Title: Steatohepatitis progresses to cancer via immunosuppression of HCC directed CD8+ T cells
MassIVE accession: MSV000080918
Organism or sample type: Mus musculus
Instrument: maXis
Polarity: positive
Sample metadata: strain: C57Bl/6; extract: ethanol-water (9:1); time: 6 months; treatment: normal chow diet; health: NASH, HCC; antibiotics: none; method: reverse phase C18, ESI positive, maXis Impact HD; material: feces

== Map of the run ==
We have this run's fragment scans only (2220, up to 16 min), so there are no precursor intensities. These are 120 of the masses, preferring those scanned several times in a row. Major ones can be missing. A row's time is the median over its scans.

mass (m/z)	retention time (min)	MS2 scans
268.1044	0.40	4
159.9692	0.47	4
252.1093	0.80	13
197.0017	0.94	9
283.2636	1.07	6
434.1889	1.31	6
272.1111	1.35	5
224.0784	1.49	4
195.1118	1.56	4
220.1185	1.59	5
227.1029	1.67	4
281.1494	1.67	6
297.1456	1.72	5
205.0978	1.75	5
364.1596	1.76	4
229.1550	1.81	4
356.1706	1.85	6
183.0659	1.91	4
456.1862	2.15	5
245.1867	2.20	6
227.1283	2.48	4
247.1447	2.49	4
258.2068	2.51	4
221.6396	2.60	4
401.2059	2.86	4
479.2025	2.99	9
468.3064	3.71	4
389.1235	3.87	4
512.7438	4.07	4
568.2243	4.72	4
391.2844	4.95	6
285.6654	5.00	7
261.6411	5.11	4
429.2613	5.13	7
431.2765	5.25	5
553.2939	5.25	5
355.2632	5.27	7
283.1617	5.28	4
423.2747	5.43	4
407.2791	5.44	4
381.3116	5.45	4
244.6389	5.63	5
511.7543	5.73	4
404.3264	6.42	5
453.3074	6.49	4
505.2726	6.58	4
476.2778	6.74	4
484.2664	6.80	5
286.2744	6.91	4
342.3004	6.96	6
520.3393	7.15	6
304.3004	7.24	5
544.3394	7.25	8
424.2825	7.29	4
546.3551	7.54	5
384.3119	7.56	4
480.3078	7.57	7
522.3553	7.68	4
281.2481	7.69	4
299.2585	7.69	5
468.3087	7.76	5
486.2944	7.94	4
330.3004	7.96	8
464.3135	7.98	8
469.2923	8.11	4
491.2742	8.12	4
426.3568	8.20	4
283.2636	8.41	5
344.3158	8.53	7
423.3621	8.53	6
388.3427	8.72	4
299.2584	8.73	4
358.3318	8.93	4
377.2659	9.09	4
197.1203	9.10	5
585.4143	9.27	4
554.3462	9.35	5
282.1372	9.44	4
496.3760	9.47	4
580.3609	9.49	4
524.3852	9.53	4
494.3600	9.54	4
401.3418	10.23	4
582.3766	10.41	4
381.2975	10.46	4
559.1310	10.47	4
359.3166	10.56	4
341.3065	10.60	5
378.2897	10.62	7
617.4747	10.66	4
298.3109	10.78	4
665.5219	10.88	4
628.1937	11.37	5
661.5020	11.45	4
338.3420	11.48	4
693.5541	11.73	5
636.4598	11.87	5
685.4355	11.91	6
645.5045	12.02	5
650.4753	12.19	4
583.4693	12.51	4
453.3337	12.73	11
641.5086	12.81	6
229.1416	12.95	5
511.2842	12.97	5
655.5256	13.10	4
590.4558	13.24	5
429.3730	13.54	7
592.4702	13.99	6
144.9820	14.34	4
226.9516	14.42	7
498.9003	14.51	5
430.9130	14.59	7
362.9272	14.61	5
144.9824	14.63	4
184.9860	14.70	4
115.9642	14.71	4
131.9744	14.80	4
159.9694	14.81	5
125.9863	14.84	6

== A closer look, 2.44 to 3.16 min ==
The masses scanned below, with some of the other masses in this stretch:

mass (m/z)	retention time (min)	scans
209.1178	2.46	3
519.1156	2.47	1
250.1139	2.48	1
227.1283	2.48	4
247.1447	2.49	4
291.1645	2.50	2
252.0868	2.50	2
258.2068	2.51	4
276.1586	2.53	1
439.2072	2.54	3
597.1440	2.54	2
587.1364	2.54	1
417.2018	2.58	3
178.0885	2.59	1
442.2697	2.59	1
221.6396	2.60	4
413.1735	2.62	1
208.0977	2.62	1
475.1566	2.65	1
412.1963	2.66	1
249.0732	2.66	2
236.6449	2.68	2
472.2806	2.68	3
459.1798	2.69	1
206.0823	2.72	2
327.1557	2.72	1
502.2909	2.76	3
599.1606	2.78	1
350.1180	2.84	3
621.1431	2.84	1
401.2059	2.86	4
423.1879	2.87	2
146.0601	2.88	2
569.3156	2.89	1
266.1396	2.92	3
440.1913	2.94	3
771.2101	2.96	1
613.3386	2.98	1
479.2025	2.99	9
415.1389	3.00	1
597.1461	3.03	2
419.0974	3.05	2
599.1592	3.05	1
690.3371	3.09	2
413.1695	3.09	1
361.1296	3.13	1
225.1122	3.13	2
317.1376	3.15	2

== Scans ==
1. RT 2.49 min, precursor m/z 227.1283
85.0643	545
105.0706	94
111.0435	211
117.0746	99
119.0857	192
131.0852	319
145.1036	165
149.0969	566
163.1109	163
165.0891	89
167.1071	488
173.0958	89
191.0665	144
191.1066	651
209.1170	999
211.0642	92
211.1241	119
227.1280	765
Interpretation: Tentatively 12-hydroxyjasmonic acid, O=C(O)CC1CCC(=O)C1CC=CCCO or a related isomer (C12H18O4, [M+H]+). Estimated probability 0.68.
Ranked candidates for C12H18O4 [M+H]+: 12-hydroxyjasmonic acid, O=C(O)CC1CCC(=O)C1CC=CCCO: 44% | 4'-hydroxyjasmonic acid, CC(O)C=CCC1C(=O)CCC1CC(=O)O: 3% | other: 53%
Peaks: m/z 227.1280 C12H19O4+ precursor | m/z 209.1170 C12H17O3+ (H2O lost) | m/z 191.1066 C12H15O2+ (2 H2O lost) | m/z 173.0958 C12H13O+ (3 H2O lost) | m/z 167.1071 C10H15O2+ (C2H4O2 lost) | m/z 165.0891 C10H13O2+ (C2H6O2 lost) | m/z 163.1109 C11H15O+ (CH2O2 + H2O lost) | m/z 149.0969 C10H13O+ (C2H6O3 lost) | m/z 131.0852 C10H11+ | m/z 119.0857 C9H11+ | m/z 111.0435 C6H7O2+ | m/z 105.0706 C8H9+ | m/z 85.0643 C5H9O+

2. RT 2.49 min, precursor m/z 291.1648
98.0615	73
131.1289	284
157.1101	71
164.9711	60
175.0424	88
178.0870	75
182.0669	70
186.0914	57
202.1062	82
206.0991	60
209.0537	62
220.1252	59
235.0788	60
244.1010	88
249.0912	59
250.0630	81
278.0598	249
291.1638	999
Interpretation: By mass alone: 131.1289 C5H15N4+, 98.0615 C5H8NO+.

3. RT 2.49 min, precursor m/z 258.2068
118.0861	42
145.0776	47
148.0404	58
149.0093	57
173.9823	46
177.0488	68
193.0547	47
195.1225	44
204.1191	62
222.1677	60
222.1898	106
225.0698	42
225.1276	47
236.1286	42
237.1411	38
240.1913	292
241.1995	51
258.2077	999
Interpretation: Tentative composition C14H28NO3+. This scan alone may not settle the call.

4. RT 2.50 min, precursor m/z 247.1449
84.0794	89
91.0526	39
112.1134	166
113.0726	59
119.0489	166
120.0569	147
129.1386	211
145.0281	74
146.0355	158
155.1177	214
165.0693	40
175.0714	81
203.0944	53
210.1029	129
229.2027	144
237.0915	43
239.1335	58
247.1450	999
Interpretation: Ranked ion formulas (unconfirmed): C14H19N2O2+, score 0.58. Assuming C14H19N2O2+: fragments: 165.0693 C13H9+, 155.1177 C8H15N2O+, 145.0281 C9H5O2+, 119.0489 C8H7O+, 113.0726 C5H9N2O+, 112.1134 C7H14N+, 91.0526 C7H7+, 84.0794 C5H10N+.

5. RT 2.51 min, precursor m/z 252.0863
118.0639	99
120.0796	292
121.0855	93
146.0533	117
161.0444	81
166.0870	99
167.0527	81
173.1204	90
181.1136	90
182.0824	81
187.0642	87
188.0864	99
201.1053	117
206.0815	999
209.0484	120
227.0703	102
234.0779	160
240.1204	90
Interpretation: C12H14NO5+; most likely C12H13NO5 as [M+H]+. No structure assigned. Estimated probability 0.74.
Peaks: m/z 234.0779 C12H12NO4+ (H2O lost) | m/z 206.0815 C11H12NO3+ (CH2O2 lost) | m/z 182.0824 C9H12NO3+ (C3H2O2 lost) | m/z 166.0870 C9H12NO2+ (C3H2O3 lost) | m/z 161.0444 C6H9O5+ (C6H5N lost) | m/z 120.0796 C8H10N+ | m/z 118.0639 C8H8N+

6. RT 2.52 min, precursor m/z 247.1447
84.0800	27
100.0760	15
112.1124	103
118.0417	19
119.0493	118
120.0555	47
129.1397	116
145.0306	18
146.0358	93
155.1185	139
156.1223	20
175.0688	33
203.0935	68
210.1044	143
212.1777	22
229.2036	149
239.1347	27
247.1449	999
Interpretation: By mass alone: 129.1397 C7H17N2+, 112.1124 C7H14N+, 84.0800 C5H10N+.

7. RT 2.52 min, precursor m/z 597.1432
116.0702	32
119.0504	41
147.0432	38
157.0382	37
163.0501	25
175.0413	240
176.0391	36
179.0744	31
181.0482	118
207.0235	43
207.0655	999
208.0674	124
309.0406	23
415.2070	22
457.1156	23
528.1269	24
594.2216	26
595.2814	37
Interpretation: Tentative composition C26H29O16+. Estimated probability 0.79.
Peaks: m/z 207.0655 C11H11O4+ | m/z 181.0482 C9H9O4+ | m/z 119.0504 C8H7O+

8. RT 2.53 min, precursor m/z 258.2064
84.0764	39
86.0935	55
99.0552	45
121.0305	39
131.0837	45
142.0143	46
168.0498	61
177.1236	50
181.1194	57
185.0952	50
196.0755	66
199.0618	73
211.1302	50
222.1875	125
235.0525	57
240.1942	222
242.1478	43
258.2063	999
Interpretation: Tentative composition C14H28NO3+.

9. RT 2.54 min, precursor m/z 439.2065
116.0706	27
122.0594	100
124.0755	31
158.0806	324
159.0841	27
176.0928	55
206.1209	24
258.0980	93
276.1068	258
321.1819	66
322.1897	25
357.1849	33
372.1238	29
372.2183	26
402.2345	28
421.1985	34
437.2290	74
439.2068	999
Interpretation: Mass differences fit H2O to 421.1985. By mass alone: 116.0706 C5H10NO2+. Ranked ion formulas (unconfirmed): C25H31N2O3S+, score 0.11.

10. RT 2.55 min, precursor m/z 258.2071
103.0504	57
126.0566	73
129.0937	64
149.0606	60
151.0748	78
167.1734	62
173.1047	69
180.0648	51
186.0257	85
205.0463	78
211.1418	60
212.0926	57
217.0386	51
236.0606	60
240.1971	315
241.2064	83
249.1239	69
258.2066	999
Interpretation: Tentative composition C14H28NO3+. This scan alone may not settle the call.

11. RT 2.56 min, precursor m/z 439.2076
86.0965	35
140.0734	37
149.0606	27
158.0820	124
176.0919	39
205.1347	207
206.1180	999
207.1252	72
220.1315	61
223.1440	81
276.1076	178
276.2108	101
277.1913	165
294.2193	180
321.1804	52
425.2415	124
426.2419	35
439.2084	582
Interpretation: Ranked ion formulas (unconfirmed): C21H31N2O8+, score 0.10.

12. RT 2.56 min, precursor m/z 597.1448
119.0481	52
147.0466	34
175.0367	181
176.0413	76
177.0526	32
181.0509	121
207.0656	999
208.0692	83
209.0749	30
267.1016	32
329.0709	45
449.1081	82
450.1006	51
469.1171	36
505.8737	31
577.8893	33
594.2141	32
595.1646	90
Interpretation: Tentative composition C26H29O16+. This scan alone may not settle the call. Estimated probability 0.77.
Peaks: m/z 449.1081 C21H21O11+ | m/z 329.0709 C10H17O12+ | m/z 207.0656 C11H11O4+ | m/z 181.0509 C9H9O4+ | m/z 119.0481 C8H7O+

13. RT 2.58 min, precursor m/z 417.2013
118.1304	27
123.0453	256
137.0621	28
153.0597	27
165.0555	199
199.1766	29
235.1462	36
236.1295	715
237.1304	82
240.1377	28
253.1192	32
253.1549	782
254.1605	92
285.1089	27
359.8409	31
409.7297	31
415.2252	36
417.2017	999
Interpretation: C22H29N2O6+; most likely C22H28N2O6 as [M+H]+. No structure assigned. Estimated probability 0.93.
Ranked candidates for C22H28N2O6 [M+H]+: O=C(CCc1ccc(O)c(O)c1)NCCCCNC(=O)CCc1ccc(O)c(O)c1 (in silico): 21% | O=C(CCc1ccc(O)cc1O)NCCCCNC(=O)CCc1ccc(O)cc1O: 4% | other: 75%
Peaks: m/z 417.2017 C22H29N2O6+ precursor | m/z 253.1549 C13H21N2O3+ | m/z 253.1192 C12H17N2O4+ | m/z 236.1295 C13H18NO3+ | m/z 165.0555 C9H9O3+ | m/z 123.0453 C7H7O2+

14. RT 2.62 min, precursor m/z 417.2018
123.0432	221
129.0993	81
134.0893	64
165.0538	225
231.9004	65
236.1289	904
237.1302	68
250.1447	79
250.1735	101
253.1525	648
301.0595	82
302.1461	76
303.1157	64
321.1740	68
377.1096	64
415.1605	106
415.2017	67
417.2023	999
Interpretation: C22H29N2O6+; most likely C22H28N2O6 as [M+H]+. No structure assigned. This scan alone may not settle the call. Estimated probability 0.90.
Ranked candidates for C22H28N2O6 [M+H]+: O=C(CCc1ccc(O)c(O)c1)NCCCCNC(=O)CCc1ccc(O)c(O)c1 (in silico): 17% | O=C(CCc1ccc(O)cc1O)NCCCCNC(=O)CCc1ccc(O)cc1O: 3% | other: 80%
Peaks: m/z 417.2023 C22H29N2O6+ precursor | m/z 303.1157 C19H15N2O2+ | m/z 253.1525 C13H21N2O3+ | m/z 250.1447 C14H20NO3+ | m/z 236.1289 C13H18NO3+ | m/z 165.0538 C9H9O3+ | m/z 123.0432 C7H7O2+

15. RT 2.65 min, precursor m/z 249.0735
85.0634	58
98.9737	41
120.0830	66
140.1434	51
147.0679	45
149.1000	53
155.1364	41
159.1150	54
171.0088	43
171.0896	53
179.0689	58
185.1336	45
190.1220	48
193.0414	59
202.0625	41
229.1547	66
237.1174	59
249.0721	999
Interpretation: Tentative composition C11H14NaO5+. Another ion of the same compound would help confirm this.

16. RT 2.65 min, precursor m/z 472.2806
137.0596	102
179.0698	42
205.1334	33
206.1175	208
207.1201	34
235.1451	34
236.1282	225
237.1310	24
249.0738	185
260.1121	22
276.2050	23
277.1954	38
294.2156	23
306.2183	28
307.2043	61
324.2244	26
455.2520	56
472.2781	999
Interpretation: Tentative composition C26H38N3O5+. Estimated probability 0.64.
Ranked candidates for C26H37N3O5 [M+H]+: COc1cc(CCC(=O)NCCCN(CCCCN)C(=O)CCc2ccc(O)cc2)ccc1O (in silico): 7% | COc1cc(CCC(=O)NCCCCNCCCNC(=O)CCc2ccc(O)cc2)ccc1O (in silico): 3% | other: 90%
Peaks: m/z 472.2781 C26H38N3O5+ precursor | m/z 455.2520 C26H35N2O5+ (NH3 lost) | m/z 294.2156 C16H28N3O2+ | m/z 277.1954 C21H25+ | m/z 276.2050 C16H26N3O+ | m/z 249.0738 C13H13O5+ | m/z 236.1282 C13H18NO3+ | m/z 235.1451 C13H19N2O2+ | m/z 206.1175 C12H16NO2+ | m/z 205.1334 C12H17N2O+ | m/z 179.0698 C10H11O3+ | m/z 137.0596 C8H9O2+

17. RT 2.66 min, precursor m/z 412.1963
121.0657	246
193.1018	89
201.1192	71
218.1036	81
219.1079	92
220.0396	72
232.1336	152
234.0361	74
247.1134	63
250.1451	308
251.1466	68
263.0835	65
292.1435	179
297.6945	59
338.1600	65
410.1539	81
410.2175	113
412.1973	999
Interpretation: Mass differences fit C6H10O5 to 250.1451, C6H12O6 to 232.1336.

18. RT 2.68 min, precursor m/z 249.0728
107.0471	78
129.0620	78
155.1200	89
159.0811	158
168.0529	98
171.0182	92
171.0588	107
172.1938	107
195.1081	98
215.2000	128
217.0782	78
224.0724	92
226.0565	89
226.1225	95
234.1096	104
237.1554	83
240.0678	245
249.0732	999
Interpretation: Tentative composition C11H14NaO5+. Another ion of the same compound would help confirm this.

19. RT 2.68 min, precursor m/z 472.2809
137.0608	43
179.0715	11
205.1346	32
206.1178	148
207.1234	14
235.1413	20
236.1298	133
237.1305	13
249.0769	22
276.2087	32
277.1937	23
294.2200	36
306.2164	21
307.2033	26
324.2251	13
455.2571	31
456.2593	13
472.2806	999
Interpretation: Tentative composition C26H38N3O5+. Estimated probability 0.64.
Ranked candidates for C26H37N3O5 [M+H]+: COc1cc(CCC(=O)NCCCN(CCCCN)C(=O)CCc2ccc(O)cc2)ccc1O (in silico): 7% | COc1cc(CCC(=O)NCCCCNCCCNC(=O)CCc2ccc(O)cc2)ccc1O (in silico): 3% | other: 90%
Peaks: m/z 472.2806 C26H38N3O5+ precursor | m/z 455.2571 C26H35N2O5+ (NH3 lost) | m/z 324.2251 C17H30N3O3+ | m/z 306.2164 C17H28N3O2+ | m/z 276.2087 C16H26N3O+ | m/z 249.0769 C13H13O5+ | m/z 236.1298 C13H18NO3+ | m/z 206.1178 C12H16NO2+ | m/z 205.1346 C12H17N2O+ | m/z 179.0715 C10H11O3+ | m/z 137.0608 C8H9O2+

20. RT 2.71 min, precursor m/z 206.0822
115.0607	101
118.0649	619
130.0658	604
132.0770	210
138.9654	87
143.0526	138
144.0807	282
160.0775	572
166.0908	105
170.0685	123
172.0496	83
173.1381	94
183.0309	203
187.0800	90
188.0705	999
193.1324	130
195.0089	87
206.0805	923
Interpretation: Likely Indolelactic acid, O=C(O)C(O)Cc1c[nH]c2ccccc12 (C11H11NO3, [M+H]+). Estimated probability 0.82. Class: Indoles and derivatives.
Ranked candidates for C11H11NO3 [M+H]+: Indolelactic acid, O=C(O)C(O)Cc1c[nH]c2ccccc12: 82% | other: 18%
Peaks: m/z 206.0805 C11H12NO3+ precursor | m/z 188.0705 C11H10NO2+ (H2O lost) | m/z 144.0807 C10H10N+ (CH2O3 lost) | m/z 130.0658 C9H8N+ indolylmethyl (quinolinium) | m/z 118.0649 C8H8N+ (C3H4O3 lost)

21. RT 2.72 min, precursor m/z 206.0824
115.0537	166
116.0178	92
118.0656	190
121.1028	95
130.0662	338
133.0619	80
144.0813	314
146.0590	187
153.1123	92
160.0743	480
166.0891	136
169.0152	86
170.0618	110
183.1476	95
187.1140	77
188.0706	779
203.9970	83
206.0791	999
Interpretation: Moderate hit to Indolelactic acid, c1[nH]c2ccccc2c1CC(O)C(=O)O; C11H11NO3 as [M+H]+. The formula is firmer than the structure. (Organoheterocyclic compounds / Indoles and derivatives).
Peaks: m/z 206.0791 C11H12NO3+ precursor | m/z 188.0706 C11H10NO2+ (H2O lost) | m/z 170.0618 C11H8NO+ (2 H2O lost) | m/z 160.0743 C10H10NO+ (CH2O2 lost) | m/z 146.0590 C9H8NO+ (C2H4O2 lost) | m/z 144.0813 C10H10N+ (CH2O3 lost) | m/z 130.0662 C9H8N+ (C2H4O3 lost) | m/z 118.0656 C8H8N+ (C3H4O3 lost) | m/z 115.0537 C9H7+ (C2H5NO3 lost)

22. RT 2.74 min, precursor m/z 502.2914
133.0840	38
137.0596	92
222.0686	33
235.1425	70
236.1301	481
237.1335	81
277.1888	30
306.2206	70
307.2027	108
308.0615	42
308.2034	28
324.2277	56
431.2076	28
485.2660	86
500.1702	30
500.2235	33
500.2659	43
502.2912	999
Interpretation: Mass differences fit NH3 to 485.2660. Ranked ion formulas (unconfirmed): C27H40N3O6+, score 0.37.

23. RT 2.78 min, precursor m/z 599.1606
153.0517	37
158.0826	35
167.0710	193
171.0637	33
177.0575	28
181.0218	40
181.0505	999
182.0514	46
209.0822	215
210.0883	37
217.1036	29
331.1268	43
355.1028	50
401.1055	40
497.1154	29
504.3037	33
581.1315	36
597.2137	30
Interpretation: Tentative composition C26H31O16+. Estimated probability 0.53.
Peaks: m/z 355.1028 C16H19O9+ | m/z 331.1268 C11H23O11+ | m/z 209.0822 C11H13O4+ | m/z 181.0505 C9H9O4+ | m/z 167.0710 C9H11O3+

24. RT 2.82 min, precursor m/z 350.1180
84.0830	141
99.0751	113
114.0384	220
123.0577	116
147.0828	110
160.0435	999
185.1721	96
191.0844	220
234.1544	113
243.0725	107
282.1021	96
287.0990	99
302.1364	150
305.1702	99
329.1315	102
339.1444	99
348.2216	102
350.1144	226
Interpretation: Tentatively Ampicillin, CC1(C)SC2C(NC(=O)C(N)c3ccccc3)C(=O)N2C1C(=O)O or a related isomer (C16H19N3O4S, [M+H]+). Estimated probability 0.58.
Peaks: m/z 350.1144 C16H20N3O4S+ precursor | m/z 160.0435 C6H10NO2S+ | m/z 147.0828 C7H15OS+ | m/z 123.0577 C3H11N2OS+ | m/z 114.0384 C5H8NS+

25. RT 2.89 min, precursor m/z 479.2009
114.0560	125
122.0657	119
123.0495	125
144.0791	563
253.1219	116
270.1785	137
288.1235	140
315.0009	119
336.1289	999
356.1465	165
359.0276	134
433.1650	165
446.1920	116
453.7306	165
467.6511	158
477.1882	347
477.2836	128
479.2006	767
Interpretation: By mass alone: 114.0560 C5H8NO2+.

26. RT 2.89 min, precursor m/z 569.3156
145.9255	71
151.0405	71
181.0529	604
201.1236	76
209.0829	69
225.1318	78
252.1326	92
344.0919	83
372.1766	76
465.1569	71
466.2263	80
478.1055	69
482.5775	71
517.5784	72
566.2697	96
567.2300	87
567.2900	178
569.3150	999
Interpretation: Tentative composition C24H50NaO13+. Another ion of the same compound would help confirm this.

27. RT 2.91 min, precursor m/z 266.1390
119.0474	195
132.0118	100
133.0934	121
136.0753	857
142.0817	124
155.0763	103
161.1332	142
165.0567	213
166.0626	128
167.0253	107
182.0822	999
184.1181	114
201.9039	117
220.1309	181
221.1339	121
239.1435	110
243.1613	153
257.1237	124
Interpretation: Ion formula C14H20NO4+; adduct and structure open. Estimated probability 0.97. Class: Carboxylic acids and derivatives.
Peaks: m/z 220.1309 C13H18NO2+ (CH2O2 lost) | m/z 182.0822 C9H12NO3+ (C5H8O lost) | m/z 161.1332 C12H17+ | m/z 136.0753 C8H10NO+ | m/z 119.0474 C8H7O+

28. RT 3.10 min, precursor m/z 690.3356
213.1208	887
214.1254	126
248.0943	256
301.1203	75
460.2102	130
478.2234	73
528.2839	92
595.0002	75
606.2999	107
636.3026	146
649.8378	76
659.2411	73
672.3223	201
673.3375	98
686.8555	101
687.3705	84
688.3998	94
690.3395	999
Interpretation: Formula C39H45F2N3O6 ([M+H]+), rings plus double bonds: 18. No structure assigned.
Peaks: m/z 690.3395 C39H46F2N3O6+ precursor | m/z 672.3223 C39H44F2N3O5+ (H2O lost) | m/z 636.3026 C39H40F2N3O3+ (3 H2O lost) | m/z 213.1208 C11H15F2N2+

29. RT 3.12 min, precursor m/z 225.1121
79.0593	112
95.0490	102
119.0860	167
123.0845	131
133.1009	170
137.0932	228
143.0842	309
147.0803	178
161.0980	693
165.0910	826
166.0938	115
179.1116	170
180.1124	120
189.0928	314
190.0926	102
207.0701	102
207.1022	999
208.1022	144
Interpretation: Ion formula C12H17O4+; adduct and structure open. Estimated probability 1.00.
Peaks: m/z 207.1022 C12H15O3+ (H2O lost) | m/z 189.0928 C12H13O2+ (2 H2O lost) | m/z 165.0910 C10H13O2+ (C2H4O2 lost) | m/z 147.0803 C10H11O+ (C2H6O3 lost) | m/z 143.0842 C11H11+ | m/z 133.1009 C10H13+ (C2H4O4 lost) | m/z 119.0860 C9H11+ | m/z 95.0490 C6H7O+

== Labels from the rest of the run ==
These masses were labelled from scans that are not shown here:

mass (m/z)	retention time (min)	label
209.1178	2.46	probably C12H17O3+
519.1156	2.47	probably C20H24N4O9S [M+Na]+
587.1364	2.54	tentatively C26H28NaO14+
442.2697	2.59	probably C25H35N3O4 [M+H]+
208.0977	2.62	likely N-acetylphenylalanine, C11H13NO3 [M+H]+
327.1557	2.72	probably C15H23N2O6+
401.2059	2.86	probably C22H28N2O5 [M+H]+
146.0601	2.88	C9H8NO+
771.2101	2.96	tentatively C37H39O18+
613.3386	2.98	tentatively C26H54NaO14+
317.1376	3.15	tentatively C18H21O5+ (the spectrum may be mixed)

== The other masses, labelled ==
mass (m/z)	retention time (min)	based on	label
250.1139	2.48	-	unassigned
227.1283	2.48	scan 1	tentatively 12-hydroxyjasmonic acid or an isomer, C12H18O4 [M+H]+
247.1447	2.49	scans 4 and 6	unassigned
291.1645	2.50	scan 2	unassigned
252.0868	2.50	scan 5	probably C12H13NO5 [M+H]+
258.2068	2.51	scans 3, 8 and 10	tentatively C14H28NO3+
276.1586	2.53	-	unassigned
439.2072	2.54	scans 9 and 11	unassigned
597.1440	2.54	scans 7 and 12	tentatively C26H29O16+
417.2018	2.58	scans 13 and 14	probably C22H28N2O6 [M+H]+
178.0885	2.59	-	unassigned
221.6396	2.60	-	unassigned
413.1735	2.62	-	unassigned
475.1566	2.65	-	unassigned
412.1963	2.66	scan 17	unassigned
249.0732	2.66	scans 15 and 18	tentatively C11H14NaO5+
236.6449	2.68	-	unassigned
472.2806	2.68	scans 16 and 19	tentatively C26H38N3O5+
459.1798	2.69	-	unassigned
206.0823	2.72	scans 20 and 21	likely Indolelactic acid, C11H11NO3 [M+H]+
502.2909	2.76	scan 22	unassigned
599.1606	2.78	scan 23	tentatively C26H31O16+
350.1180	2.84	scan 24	tentatively Ampicillin or an isomer, C16H19N3O4S [M+H]+
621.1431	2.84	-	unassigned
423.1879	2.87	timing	probably [M+Na]+ of the molecule that gives 401.2059 (C22H28N2O5)
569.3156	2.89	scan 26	tentatively C24H50NaO13+
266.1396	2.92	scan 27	C14H20NO4+
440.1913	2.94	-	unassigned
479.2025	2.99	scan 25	unassigned
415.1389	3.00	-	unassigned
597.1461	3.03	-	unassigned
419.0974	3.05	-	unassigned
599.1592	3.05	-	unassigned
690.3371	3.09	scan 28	probably C39H45F2N3O6 [M+H]+
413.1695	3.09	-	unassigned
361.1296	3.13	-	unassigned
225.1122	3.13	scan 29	C12H17O4+

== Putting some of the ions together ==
- At 2.86 min, 2 masses probably come from one molecule, C22H28N2O5: 401.2059 [M+H]+ and 423.1879 [M+Na]+.